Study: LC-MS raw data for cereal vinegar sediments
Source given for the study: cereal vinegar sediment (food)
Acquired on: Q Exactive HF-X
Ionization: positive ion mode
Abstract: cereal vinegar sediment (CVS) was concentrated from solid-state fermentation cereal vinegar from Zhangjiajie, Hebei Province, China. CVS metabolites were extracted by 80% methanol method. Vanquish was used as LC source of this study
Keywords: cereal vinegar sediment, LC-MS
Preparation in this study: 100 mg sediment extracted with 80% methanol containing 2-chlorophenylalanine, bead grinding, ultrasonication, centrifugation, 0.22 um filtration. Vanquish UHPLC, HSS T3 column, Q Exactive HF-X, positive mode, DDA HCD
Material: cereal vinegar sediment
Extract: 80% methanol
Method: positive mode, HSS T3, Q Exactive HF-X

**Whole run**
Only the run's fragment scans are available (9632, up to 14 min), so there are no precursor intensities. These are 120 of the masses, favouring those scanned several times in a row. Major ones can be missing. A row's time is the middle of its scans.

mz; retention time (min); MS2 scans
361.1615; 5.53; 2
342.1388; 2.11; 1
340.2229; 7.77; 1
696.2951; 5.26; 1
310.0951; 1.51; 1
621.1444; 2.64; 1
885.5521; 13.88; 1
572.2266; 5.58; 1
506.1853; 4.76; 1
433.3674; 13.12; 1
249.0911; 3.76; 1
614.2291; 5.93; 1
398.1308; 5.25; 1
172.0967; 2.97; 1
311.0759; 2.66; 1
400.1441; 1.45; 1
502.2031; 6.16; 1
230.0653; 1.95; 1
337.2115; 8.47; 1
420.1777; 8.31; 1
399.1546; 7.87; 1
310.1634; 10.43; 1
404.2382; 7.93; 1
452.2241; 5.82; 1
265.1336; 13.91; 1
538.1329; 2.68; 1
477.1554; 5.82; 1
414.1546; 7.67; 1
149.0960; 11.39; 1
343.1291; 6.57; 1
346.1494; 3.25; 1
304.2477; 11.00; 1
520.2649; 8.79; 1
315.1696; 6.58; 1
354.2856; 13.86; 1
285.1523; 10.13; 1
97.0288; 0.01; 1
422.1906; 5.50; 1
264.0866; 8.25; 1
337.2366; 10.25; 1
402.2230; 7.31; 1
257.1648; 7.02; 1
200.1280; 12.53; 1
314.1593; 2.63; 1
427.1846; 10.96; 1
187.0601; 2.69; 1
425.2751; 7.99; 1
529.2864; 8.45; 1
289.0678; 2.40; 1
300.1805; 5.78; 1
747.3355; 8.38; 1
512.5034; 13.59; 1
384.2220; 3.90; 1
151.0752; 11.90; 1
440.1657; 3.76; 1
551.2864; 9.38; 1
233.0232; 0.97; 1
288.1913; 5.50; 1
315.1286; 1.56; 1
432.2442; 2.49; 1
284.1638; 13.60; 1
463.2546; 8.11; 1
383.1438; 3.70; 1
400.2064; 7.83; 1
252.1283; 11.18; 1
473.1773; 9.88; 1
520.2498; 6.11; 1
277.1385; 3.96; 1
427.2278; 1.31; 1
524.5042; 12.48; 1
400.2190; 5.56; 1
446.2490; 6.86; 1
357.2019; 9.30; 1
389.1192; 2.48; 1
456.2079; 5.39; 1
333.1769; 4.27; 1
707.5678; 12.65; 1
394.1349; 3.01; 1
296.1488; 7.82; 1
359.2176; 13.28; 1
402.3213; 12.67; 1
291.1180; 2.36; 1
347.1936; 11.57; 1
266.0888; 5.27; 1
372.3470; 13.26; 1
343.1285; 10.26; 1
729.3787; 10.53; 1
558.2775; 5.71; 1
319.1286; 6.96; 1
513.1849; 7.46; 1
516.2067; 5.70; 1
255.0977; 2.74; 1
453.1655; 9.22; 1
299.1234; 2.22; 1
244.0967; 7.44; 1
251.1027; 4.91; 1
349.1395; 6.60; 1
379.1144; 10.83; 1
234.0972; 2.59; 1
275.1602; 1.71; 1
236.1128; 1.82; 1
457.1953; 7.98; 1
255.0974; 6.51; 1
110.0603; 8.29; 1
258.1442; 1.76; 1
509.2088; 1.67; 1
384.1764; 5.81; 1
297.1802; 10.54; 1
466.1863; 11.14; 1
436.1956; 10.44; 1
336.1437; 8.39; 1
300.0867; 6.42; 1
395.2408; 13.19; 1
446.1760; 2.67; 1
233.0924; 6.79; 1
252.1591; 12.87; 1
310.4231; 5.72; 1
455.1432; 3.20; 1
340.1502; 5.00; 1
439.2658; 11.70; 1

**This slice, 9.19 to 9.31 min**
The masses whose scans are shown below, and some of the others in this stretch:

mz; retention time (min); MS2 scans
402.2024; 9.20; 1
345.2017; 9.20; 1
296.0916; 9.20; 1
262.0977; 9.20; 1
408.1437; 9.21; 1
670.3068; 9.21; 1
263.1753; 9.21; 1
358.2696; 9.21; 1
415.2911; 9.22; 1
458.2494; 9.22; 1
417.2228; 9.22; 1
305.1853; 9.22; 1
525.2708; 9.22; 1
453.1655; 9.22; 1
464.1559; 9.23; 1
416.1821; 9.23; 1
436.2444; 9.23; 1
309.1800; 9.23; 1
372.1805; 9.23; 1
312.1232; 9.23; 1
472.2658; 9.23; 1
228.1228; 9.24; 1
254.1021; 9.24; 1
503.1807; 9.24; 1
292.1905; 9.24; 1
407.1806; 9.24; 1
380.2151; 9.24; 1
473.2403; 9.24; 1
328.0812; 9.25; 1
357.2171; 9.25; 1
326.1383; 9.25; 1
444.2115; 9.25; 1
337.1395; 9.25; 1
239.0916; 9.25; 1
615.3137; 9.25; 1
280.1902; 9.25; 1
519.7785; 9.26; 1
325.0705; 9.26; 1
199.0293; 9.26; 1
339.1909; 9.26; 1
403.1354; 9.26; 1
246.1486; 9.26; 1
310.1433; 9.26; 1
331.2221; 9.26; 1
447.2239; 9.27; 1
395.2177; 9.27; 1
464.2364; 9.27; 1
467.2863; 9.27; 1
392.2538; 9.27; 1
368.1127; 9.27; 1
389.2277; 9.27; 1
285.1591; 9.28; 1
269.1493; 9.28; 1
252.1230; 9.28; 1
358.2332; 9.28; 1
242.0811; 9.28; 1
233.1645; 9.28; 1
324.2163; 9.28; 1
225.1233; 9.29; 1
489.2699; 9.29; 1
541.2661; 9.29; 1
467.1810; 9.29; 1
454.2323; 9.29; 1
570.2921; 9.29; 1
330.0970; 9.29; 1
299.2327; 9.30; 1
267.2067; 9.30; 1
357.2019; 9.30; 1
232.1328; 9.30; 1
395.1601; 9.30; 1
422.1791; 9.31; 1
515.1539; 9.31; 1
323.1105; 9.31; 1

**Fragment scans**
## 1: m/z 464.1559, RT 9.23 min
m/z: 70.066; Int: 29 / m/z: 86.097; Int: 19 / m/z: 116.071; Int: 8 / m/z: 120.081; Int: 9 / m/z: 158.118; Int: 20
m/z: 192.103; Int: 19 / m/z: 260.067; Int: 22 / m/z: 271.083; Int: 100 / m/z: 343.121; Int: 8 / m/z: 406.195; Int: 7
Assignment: By mass alone: 158.118 C8H16NO2+, 120.081 C8H10N+, 116.071 C5H10NO2+, 86.097 C5H12N+, 70.066 C4H8N+. Possible markers: 86.097 (leucine or isoleucine immonium), 70.066 (proline immonium).

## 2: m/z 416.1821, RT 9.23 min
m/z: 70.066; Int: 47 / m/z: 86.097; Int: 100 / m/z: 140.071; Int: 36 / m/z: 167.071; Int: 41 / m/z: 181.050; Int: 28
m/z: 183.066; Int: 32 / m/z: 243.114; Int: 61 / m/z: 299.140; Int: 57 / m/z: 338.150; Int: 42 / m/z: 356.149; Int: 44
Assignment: Ion formula probably C21H26N3O6+. (p = 0.56).
Peaks:
  338.150 C16H22N2O6+•
  299.140 C17H19N2O3+ loss of C4H7NO3
  243.114 C14H15N2O2+ loss of C7H11NO4
  183.066 C9H11O4+
  181.050 C9H9O4+
  167.071 C9H11O3+
  140.071 C7H10NO2+
  86.097 C5H12N+
  70.066 C4H8N+

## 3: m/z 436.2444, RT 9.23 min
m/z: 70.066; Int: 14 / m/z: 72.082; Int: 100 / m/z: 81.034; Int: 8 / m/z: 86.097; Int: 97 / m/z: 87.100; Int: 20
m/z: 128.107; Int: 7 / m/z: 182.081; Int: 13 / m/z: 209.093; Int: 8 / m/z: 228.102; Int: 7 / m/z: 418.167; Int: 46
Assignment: Ion formula probably C22H34N3O6+. This ion alone may not settle the call. (p = 0.85).
Peaks:
  228.102 C14H14NO2+
  209.093 C10H13N2O3+
  182.081 C9H12NO3+
  128.107 C7H14NO+
  86.097 C5H12N+
  81.034 C5H5O+
  72.082 C4H10N+
  70.066 C4H8N+

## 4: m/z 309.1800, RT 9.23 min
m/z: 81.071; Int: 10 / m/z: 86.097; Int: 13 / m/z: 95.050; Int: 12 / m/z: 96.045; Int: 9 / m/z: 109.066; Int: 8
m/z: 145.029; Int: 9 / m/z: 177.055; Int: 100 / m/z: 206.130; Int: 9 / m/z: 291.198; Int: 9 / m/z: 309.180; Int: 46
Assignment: By mass alone: 109.066 C7H9O+, 96.045 C5H6NO+, 95.050 C6H7O+, 86.097 C5H12N+, 81.071 C6H9+. Ranked ion formulas (unconfirmed): C16H25N2O4+ 0.17.

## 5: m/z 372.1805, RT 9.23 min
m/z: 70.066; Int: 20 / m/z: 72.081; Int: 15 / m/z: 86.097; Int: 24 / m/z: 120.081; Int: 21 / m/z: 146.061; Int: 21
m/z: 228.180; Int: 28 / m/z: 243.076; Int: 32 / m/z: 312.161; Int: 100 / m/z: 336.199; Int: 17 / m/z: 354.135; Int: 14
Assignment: Mass differences fit C2H4O2 to 312.161. By mass alone: 120.081 C8H10N+, 86.097 C5H12N+, 72.081 C4H10N+. Possible markers: 120.081 (phenylalanine immonium), 86.097 (leucine or isoleucine immonium).

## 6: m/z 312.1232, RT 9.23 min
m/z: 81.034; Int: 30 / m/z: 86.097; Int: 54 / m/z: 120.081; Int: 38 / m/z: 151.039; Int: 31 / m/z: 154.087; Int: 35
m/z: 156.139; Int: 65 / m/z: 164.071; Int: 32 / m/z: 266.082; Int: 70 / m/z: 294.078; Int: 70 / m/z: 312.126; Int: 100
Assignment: Ion formula probably C18H18NO4+. (p = 0.64).
Peaks:
  312.126 C18H18NO4+ precursor
  266.082 C16H12NO3+ loss of C2H6O
  164.071 C9H10NO2+ loss of C9H8O2
  154.087 C8H12NO2+ loss of C10H6O2
  151.039 C8H7O3+ loss of C10H11NO
  120.081 C8H10N+ loss of C10H8O4
  81.034 C5H5O+

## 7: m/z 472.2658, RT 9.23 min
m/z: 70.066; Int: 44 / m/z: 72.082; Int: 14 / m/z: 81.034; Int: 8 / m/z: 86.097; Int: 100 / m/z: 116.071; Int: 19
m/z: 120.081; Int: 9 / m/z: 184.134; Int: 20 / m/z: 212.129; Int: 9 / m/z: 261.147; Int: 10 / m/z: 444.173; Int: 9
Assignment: By mass alone: 120.081 C8H10N+, 116.071 C5H10NO2+, 86.097 C5H12N+, 72.082 C4H10N+, 70.066 C4H8N+. Possible markers: 86.097 (leucine or isoleucine immonium), 70.066 (proline immonium).

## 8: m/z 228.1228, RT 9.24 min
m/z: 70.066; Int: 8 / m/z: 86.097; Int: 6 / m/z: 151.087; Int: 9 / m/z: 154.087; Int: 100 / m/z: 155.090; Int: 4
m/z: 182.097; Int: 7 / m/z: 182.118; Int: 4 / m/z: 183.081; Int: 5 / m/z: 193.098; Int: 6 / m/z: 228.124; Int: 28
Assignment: Ion C11H18NO4+, likely [M+H]+ of C11H17NO4; structure open. (p = 0.85).
Peaks:
  228.124 C11H18NO4+ precursor
  154.087 C8H12NO2+ loss of C3H6O2
  86.097 C5H12N+ loss of C6H6O4
  70.066 C4H8N+ loss of C7H10O4

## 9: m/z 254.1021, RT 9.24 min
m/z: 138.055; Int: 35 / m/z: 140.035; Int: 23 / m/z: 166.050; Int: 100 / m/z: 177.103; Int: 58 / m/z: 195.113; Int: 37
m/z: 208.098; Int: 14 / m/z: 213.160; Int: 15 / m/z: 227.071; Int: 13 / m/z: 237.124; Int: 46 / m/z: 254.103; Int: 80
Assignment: Ion C12H16NO5+, likely [M+H]+ of C12H15NO5; structure open.

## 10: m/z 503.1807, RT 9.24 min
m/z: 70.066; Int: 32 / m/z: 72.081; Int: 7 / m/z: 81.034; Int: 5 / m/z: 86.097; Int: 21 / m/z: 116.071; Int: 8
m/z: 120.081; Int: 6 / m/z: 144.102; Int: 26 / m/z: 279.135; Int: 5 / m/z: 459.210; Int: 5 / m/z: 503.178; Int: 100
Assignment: By mass alone: 120.081 C8H10N+, 116.071 C5H10NO2+, 86.097 C5H12N+, 81.034 C5H5O+, 72.081 C4H10N+, 70.066 C4H8N+. Possible markers: 120.081 (phenylalanine immonium), 86.097 (leucine or isoleucine immonium), 70.066 (proline immonium).

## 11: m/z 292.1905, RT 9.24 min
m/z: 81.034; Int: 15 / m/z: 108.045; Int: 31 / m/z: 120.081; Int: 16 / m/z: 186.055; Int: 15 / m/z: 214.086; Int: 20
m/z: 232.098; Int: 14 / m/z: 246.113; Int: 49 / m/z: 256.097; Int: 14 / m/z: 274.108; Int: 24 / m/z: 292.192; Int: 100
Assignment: Ion formula probably C17H26NO3+.

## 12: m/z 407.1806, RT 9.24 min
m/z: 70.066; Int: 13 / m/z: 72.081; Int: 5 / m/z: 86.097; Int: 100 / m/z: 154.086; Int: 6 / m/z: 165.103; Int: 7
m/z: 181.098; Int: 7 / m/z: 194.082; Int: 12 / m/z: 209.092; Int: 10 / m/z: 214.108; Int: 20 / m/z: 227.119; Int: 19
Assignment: Ion formula probably C20H27N2O7+. This ion alone may not settle the call. (p = 0.56).
Peaks:
  227.119 C14H15N2O+ loss of C6H12O6
  214.108 C10H16NO4+ loss of C10H11NO3
  209.092 C10H13N2O3+ loss of C10H14O4
  194.082 C10H12NO3+
  181.098 C9H13N2O2+
  165.103 C9H13N2O+
  154.086 C8H12NO2+
  86.097 C5H12N+
  72.081 C4H10N+
  70.066 C4H8N+

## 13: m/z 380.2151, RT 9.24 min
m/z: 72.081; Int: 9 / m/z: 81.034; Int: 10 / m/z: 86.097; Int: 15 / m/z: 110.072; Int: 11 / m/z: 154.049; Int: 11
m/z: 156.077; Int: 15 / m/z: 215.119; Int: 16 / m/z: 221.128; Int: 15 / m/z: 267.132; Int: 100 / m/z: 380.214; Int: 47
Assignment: By mass alone: 156.077 C6H10N3O2+, 110.072 C5H8N3+, 86.097 C5H12N+, 81.034 C5H5O+, 72.081 C4H10N+.

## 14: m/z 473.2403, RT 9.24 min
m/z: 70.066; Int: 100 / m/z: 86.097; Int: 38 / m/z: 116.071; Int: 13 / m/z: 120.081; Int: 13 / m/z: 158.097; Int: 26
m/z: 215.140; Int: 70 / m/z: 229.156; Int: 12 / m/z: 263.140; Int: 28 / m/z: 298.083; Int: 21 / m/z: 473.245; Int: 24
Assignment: Ion formula probably C24H33N4O6+. This ion alone may not settle the call. (p = 0.54).
Peaks:
  473.245 C24H33N4O6+ precursor
  298.083 C15H12N3O4+ loss of C9H21NO2
  263.140 C14H19N2O3+
  229.156 C11H21N2O3+
  215.140 C10H19N2O3+
  158.097 C11H12N+
  120.081 C8H10N+
  116.071 C5H10NO2+
  86.097 C5H12N+
  70.066 C4H8N+

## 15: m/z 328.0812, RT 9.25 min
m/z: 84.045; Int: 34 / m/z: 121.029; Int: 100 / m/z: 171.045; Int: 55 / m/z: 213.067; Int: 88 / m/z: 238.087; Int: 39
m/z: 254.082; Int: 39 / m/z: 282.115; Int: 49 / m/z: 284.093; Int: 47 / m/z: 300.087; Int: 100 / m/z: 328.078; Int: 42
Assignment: The ion is C17H14NO6+. (p = 0.97).
Peaks:
  300.087 C16H14NO5+ loss of CO
  284.093 C16H14NO4+ loss of CO2
  254.082 C15H12NO3+ loss of C2H2O3
  238.087 C15H12NO2+ loss of C2H2O4
  171.045 C11H7O2+ loss of C6H7NO4
  121.029 C7H5O2+
  84.045 C4H6NO+

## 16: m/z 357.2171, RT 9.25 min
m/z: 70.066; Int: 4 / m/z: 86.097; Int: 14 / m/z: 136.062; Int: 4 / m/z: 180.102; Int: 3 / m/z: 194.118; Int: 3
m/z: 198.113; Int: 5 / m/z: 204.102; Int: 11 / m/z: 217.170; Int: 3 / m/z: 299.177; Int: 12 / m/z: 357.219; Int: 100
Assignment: Ranked ion formulas (unconfirmed): C21H29N2O3+ 0.70. If right, neutral C21H28N2O3, [M+H]+. Under C21H29N2O3+: fragments: 299.177 C18H23N2O2+, 217.170 C14H21N2+, 204.102 C12H14NO2+, 198.113 C10H16NO3+, 194.118 C11H16NO2+, 180.102 C10H14NO2+, 86.097 C5H12N+, 70.066 C4H8N+.

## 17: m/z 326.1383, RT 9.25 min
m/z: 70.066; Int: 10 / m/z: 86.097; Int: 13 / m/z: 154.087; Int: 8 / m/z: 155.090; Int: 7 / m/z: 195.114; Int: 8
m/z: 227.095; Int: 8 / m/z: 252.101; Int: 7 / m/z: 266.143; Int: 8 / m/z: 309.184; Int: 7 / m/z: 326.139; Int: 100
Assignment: By mass alone: 154.087 C8H12NO2+, 86.097 C5H12N+, 70.066 C4H8N+. Possible markers: 86.097 (leucine or isoleucine immonium), 70.066 (proline immonium).

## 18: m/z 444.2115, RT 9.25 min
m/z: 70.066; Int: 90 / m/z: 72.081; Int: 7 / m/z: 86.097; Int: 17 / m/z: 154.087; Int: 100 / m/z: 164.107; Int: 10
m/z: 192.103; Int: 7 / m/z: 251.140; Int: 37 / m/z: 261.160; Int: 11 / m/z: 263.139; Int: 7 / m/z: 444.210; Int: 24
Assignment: By mass alone: 154.087 C8H12NO2+, 86.097 C5H12N+, 72.081 C4H10N+, 70.066 C4H8N+. Possible markers: 86.097 (leucine or isoleucine immonium), 70.066 (proline immonium).

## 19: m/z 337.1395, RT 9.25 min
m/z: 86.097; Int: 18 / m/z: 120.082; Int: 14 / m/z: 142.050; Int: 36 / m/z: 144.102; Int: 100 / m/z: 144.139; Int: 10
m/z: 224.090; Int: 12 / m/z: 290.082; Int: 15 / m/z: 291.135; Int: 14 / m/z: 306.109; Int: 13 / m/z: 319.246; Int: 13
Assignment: Ion C16H21N2O6+, likely [M+H]+ of C16H20N2O6; structure open. (p = 0.83).
Peaks:
  291.135 C15H19N2O4+ loss of CH2O2
  144.102 C7H14NO2+ loss of C9H7NO4
  142.050 C6H8NO3+ loss of C10H13NO3
  120.082 C8H10N+
  86.097 C5H12N+

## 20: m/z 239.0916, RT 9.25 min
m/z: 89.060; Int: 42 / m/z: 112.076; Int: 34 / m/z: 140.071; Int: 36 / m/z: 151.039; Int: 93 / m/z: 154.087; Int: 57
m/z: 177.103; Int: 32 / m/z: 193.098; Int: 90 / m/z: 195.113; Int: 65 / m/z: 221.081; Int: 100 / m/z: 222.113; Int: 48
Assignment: Mass differences fit H2O to 221.081. By mass alone: 89.060 C4H9O2+. Possible markers: 89.060 (polyethylene glycol unit).

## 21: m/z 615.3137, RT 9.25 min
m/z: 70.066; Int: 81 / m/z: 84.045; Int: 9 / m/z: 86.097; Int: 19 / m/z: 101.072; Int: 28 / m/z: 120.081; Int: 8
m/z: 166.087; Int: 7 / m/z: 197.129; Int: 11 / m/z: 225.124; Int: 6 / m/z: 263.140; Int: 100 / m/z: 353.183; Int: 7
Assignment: Ion C30H43N6O8+, likely [M+H]+ of C30H42N6O8; structure open. (p = 0.97).
Peaks:
  353.183 C16H25N4O5+
  263.140 C14H19N2O3+
  225.124 C11H17N2O3+
  197.129 C10H17N2O2+
  166.087 C9H12NO2+
  120.081 C8H10N+
  101.072 C4H9N2O+
  86.097 C5H12N+
  84.045 C4H6NO+
  70.066 C4H8N+

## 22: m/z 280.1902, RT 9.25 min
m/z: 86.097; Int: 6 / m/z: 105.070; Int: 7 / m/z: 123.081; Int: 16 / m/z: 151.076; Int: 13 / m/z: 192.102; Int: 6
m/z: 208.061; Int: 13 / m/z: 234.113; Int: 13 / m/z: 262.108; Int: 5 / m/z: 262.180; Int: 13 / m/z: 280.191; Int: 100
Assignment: The ion is C16H26NO3+. (p = 0.99).
Peaks:
  280.191 C16H26NO3+ precursor
  192.102 C11H14NO2+ loss of C5H12O
  151.076 C9H11O2+ loss of C7H15NO
  123.081 C8H11O+ loss of C8H15NO2
  105.070 C8H9+ loss of C8H17NO3
  86.097 C5H12N+ loss of C11H14O3

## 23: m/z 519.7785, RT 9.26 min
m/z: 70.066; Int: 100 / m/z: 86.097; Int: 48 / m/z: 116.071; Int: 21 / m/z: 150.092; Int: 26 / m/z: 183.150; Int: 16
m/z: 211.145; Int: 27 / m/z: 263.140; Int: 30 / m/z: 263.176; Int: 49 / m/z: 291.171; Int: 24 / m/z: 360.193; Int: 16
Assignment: By mass alone: 150.092 C9H12NO+, 116.071 C5H10NO2+, 86.097 C5H12N+, 70.066 C4H8N+. Possible markers: 86.097 (leucine or isoleucine immonium), 70.066 (proline immonium).

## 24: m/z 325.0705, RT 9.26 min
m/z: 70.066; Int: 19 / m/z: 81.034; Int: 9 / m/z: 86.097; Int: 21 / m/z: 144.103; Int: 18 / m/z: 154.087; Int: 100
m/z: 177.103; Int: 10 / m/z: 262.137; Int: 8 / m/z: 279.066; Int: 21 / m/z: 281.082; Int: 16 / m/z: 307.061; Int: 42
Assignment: Mass differences fit H2O to 307.061, CO2 to 281.082, CH2O2 to 279.066. By mass alone: 154.087 C8H12NO2+, 144.103 C7H14NO2+, 86.097 C5H12N+, 81.034 C5H5O+. Possible markers: 86.097 (leucine or isoleucine immonium). Ranked ion formulas (unconfirmed): C10H17N2O8S+ 0.21.

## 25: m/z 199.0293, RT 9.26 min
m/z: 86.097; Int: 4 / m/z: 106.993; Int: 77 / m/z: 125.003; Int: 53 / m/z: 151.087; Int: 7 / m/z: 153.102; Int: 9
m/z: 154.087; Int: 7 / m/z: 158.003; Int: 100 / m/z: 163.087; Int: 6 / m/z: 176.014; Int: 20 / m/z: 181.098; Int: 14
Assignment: No confident match or formula.

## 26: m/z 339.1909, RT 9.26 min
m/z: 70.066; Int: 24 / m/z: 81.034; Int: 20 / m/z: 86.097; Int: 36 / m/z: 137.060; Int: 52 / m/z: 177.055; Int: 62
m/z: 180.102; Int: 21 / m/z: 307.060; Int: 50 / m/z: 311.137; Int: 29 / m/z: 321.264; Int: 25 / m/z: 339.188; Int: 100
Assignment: By mass alone: 86.097 C5H12N+, 81.034 C5H5O+, 70.066 C4H8N+. Possible markers: 86.097 (leucine or isoleucine immonium), 70.066 (proline immonium).

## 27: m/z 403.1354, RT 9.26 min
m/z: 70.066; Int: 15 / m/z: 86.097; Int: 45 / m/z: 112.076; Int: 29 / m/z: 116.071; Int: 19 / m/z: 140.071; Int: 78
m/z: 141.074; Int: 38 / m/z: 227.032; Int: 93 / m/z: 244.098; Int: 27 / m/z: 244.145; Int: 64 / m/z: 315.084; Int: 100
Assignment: By mass alone: 140.071 C7H10NO2+, 116.071 C5H10NO2+, 112.076 C6H10NO+, 86.097 C5H12N+. Possible markers: 86.097 (leucine or isoleucine immonium).

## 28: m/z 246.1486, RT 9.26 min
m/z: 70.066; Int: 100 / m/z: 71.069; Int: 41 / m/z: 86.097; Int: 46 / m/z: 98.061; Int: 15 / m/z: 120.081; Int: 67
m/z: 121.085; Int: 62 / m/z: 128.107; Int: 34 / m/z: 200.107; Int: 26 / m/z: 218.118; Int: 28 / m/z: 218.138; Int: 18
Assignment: Mass differences fit C2H4 to 218.118, C2H6O to 200.107. By mass alone: 128.107 C7H14NO+, 120.081 C8H10N+, 98.061 C5H8NO+, 86.097 C5H12N+, 70.066 C4H8N+. Possible markers: 120.081 (phenylalanine immonium), 86.097 (leucine or isoleucine immonium), 70.066 (proline immonium).

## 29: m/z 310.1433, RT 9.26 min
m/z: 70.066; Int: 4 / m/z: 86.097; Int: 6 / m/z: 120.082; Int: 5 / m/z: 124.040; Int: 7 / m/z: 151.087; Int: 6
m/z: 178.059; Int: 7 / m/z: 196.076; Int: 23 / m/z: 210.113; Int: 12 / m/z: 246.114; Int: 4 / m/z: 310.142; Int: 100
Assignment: Ranked ion formulas (unconfirmed): C19H20NO3+ 0.79. If right, neutral C19H19NO3, [M+H]+. Under C19H20NO3+: peaks explained: 246.114 C14H16NO3+, 210.113 C11H16NO3+, 196.076 C13H10NO+, 124.040 C6H6NO2+, 120.082 C8H10N+, 86.097 C5H12N+, 70.066 C4H8N+.

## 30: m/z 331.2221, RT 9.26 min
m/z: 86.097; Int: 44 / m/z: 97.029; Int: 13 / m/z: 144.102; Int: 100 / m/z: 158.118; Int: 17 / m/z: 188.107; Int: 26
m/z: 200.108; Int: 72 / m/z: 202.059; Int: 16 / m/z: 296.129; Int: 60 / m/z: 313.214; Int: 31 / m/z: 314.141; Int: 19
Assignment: Ion formula probably C16H31N2O5+. A better scan would help confirm this. (p = 0.73).
Peaks:
  313.214 C16H29N2O4+ loss of H2O
  200.108 C13H14NO+
  158.118 C8H16NO2+ loss of C8H15NO3
  144.102 C7H14NO2+ loss of C9H17NO3
  97.029 C5H5O2+
  86.097 C5H12N+

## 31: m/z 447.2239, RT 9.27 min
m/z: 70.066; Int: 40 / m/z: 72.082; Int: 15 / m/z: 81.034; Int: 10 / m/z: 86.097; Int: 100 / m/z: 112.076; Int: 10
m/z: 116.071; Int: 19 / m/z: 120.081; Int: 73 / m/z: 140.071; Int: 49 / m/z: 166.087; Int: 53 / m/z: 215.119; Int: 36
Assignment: Ion formula probably C22H31N4O6+. The call may need more than this one scan. (p = 0.57).
Peaks:
  215.119 C13H15N2O+
  166.087 C9H12NO2+
  140.071 C7H10NO2+
  120.081 C8H10N+
  116.071 C5H10NO2+
  112.076 C6H10NO+
  86.097 C5H12N+
  81.034 C5H5O+
  72.082 C4H10N+
  70.066 C4H8N+

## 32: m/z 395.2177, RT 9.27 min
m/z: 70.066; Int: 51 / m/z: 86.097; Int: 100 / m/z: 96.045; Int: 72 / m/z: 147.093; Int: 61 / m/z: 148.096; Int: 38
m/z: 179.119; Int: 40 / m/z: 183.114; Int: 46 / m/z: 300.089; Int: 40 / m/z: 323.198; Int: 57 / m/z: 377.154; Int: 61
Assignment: The ion is C20H31N2O6+. This ion alone may not settle the call. (p = 0.91).
Peaks:
  323.198 C17H27N2O4+ loss of C3H4O2
  183.114 C9H15N2O2+
  179.119 C10H15N2O+
  147.093 C9H11N2+
  96.045 C5H6NO+
  86.097 C5H12N+
  70.066 C4H8N+

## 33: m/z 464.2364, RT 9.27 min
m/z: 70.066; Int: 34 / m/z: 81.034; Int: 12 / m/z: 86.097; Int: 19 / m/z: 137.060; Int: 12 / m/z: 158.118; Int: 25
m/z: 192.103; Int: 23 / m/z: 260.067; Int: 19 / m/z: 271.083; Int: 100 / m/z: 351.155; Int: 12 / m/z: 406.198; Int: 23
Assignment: By mass alone: 158.118 C8H16NO2+, 86.097 C5H12N+, 81.034 C5H5O+, 70.066 C4H8N+. Possible markers: 86.097 (leucine or isoleucine immonium), 70.066 (proline immonium).

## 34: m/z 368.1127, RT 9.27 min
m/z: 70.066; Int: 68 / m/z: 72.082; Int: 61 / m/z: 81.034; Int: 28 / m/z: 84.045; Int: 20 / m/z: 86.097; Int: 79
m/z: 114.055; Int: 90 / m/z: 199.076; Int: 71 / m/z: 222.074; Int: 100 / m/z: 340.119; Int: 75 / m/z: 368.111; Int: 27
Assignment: Mass differences fit CO to 340.119. By mass alone: 114.055 C5H8NO2+, 86.097 C5H12N+, 84.045 C4H6NO+, 81.034 C5H5O+. Possible markers: 86.097 (leucine or isoleucine immonium), 84.045 (glutamate or glutamine fragment).

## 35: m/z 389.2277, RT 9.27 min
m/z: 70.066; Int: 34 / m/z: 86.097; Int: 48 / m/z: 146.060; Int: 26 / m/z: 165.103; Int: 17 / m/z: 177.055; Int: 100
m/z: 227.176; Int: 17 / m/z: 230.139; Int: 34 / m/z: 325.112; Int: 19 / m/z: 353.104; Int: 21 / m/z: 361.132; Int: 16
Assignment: Ion C18H33N2O7+, likely [M+H]+ of C18H32N2O7; structure open. A better scan would help confirm this. (p = 0.79).
Peaks:
  230.139 C11H20NO4+ loss of C7H13NO3
  227.176 C12H23N2O2+ loss of C6H10O5
  177.055 C10H9O3+
  165.103 C9H13N2O+
  146.060 C9H8NO+
  86.097 C5H12N+
  70.066 C4H8N+

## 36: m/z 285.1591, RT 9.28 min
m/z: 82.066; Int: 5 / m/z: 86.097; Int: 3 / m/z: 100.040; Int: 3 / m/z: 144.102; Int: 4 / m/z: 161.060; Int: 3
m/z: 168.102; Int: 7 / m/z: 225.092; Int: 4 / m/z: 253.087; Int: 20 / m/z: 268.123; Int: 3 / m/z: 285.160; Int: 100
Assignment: Ion formula probably C17H21N2O2+. (p = 0.53).
Peaks:
  285.160 C17H21N2O2+ precursor
  225.092 C15H13O2+ loss of C2H8N2
  168.102 C9H14NO2+ loss of C8H7N
  161.060 C10H9O2+ loss of C7H12N2
  144.102 C7H14NO2+ loss of C10H7N
  100.040 C4H6NO2+ loss of C13H15N
  86.097 C5H12N+ loss of C12H9NO2
  82.066 C5H8N+

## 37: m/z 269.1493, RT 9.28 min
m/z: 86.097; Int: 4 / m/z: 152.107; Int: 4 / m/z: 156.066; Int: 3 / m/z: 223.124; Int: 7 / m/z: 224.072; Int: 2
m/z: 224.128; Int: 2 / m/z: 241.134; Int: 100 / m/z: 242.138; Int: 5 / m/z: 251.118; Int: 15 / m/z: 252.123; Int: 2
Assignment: The ion is C13H21N2O4+. This ion alone may not settle the call.

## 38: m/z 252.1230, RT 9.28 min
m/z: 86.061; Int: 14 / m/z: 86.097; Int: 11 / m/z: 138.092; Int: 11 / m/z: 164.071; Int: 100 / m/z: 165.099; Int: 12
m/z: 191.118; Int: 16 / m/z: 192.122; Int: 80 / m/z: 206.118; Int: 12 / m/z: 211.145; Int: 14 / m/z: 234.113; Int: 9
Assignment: Ion C13H18NO4+, likely [M+H]+ of C13H17NO4; structure open. (p = 0.93).
Peaks:
  206.118 C12H16NO2+ loss of CH2O2
  164.071 C9H10NO2+ loss of C4H8O2
  138.092 C8H12NO+ loss of C5H6O3
  86.097 C5H12N+ loss of C8H6O4
  86.061 C4H8NO+ loss of C9H10O3

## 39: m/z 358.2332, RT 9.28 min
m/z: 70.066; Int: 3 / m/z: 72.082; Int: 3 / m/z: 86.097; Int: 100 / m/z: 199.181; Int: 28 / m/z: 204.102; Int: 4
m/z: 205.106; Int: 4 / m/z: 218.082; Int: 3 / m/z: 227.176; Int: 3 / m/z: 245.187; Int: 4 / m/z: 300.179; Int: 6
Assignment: Ion C17H32N3O5+, likely [M+H]+ of C17H31N3O5; structure open. (p = 0.93).
Peaks:
  199.181 C11H23N2O+ loss of C6H9NO4
  86.097 C5H12N+

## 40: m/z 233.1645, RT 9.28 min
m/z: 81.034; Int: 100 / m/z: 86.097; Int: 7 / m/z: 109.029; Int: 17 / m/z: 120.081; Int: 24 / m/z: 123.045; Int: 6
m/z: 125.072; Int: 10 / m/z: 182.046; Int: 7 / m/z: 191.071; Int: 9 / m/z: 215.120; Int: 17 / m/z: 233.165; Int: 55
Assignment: By mass alone: 125.072 C6H9N2O+, 120.081 C8H10N+, 86.097 C5H12N+, 81.034 C5H5O+. Possible markers: 120.081 (phenylalanine immonium). Ranked ion formulas (unconfirmed): C14H21N2O+ 0.40.

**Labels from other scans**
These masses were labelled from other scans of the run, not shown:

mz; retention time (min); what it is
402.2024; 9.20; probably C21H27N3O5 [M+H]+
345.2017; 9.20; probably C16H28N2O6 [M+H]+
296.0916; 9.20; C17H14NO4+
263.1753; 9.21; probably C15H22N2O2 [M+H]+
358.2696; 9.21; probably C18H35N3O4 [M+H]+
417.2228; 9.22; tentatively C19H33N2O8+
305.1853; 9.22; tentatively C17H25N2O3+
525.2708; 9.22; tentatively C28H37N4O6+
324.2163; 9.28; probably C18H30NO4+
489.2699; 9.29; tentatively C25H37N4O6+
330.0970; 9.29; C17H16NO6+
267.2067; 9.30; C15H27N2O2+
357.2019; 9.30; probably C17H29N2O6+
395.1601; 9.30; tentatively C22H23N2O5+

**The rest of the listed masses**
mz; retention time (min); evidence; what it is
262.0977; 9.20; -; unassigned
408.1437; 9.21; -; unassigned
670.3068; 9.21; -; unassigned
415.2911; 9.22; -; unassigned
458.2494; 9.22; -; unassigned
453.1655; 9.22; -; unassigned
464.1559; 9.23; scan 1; unassigned
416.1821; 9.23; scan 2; tentatively C21H26N3O6+
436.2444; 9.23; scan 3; tentatively C22H34N3O6+
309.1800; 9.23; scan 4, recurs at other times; unassigned (perhaps background, or a peak's tail)
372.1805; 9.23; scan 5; unassigned
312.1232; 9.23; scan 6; tentatively C18H18NO4+
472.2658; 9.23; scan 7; unassigned
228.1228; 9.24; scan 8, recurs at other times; probably C11H17NO4 [M+H]+ (perhaps background, or a peak's tail)
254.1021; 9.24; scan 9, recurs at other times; probably C12H15NO5 [M+H]+ (perhaps background, or a peak's tail)
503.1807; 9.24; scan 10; unassigned
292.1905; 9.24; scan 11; tentatively C17H26NO3+
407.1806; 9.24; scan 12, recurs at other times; tentatively C20H27N2O7+ (perhaps background, or a peak's tail)
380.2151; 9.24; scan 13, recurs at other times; unassigned (perhaps background, or a peak's tail)
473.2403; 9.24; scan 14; tentatively C24H33N4O6+
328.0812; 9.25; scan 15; C17H14NO6+
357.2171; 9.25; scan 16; unassigned
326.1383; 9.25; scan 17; unassigned
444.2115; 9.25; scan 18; unassigned
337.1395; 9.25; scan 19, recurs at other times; probably C16H20N2O6 [M+H]+ (perhaps background, or a peak's tail)
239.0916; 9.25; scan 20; unassigned
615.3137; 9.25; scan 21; probably C30H42N6O8 [M+H]+
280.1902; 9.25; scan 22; C16H26NO3+
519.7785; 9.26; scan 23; unassigned
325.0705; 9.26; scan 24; unassigned
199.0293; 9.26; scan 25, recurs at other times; unassigned (perhaps background, or a peak's tail)
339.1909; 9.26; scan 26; unassigned
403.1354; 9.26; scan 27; unassigned
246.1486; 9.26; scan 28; unassigned
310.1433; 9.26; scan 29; unassigned
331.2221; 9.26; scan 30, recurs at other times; tentatively C16H31N2O5+ (perhaps background, or a peak's tail)
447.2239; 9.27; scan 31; tentatively C22H31N4O6+
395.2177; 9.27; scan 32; probably C20H31N2O6+
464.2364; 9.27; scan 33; unassigned
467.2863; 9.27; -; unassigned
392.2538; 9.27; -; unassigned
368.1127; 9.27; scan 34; unassigned
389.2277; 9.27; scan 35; probably C18H32N2O7 [M+H]+
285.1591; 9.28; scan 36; tentatively C17H21N2O2+
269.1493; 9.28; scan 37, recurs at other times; probably C13H21N2O4+ (perhaps background, or a peak's tail)
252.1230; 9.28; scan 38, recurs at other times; probably C13H17NO4 [M+H]+ (perhaps background, or a peak's tail)
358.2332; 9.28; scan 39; probably C17H31N3O5 [M+H]+
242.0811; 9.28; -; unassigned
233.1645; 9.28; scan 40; unassigned
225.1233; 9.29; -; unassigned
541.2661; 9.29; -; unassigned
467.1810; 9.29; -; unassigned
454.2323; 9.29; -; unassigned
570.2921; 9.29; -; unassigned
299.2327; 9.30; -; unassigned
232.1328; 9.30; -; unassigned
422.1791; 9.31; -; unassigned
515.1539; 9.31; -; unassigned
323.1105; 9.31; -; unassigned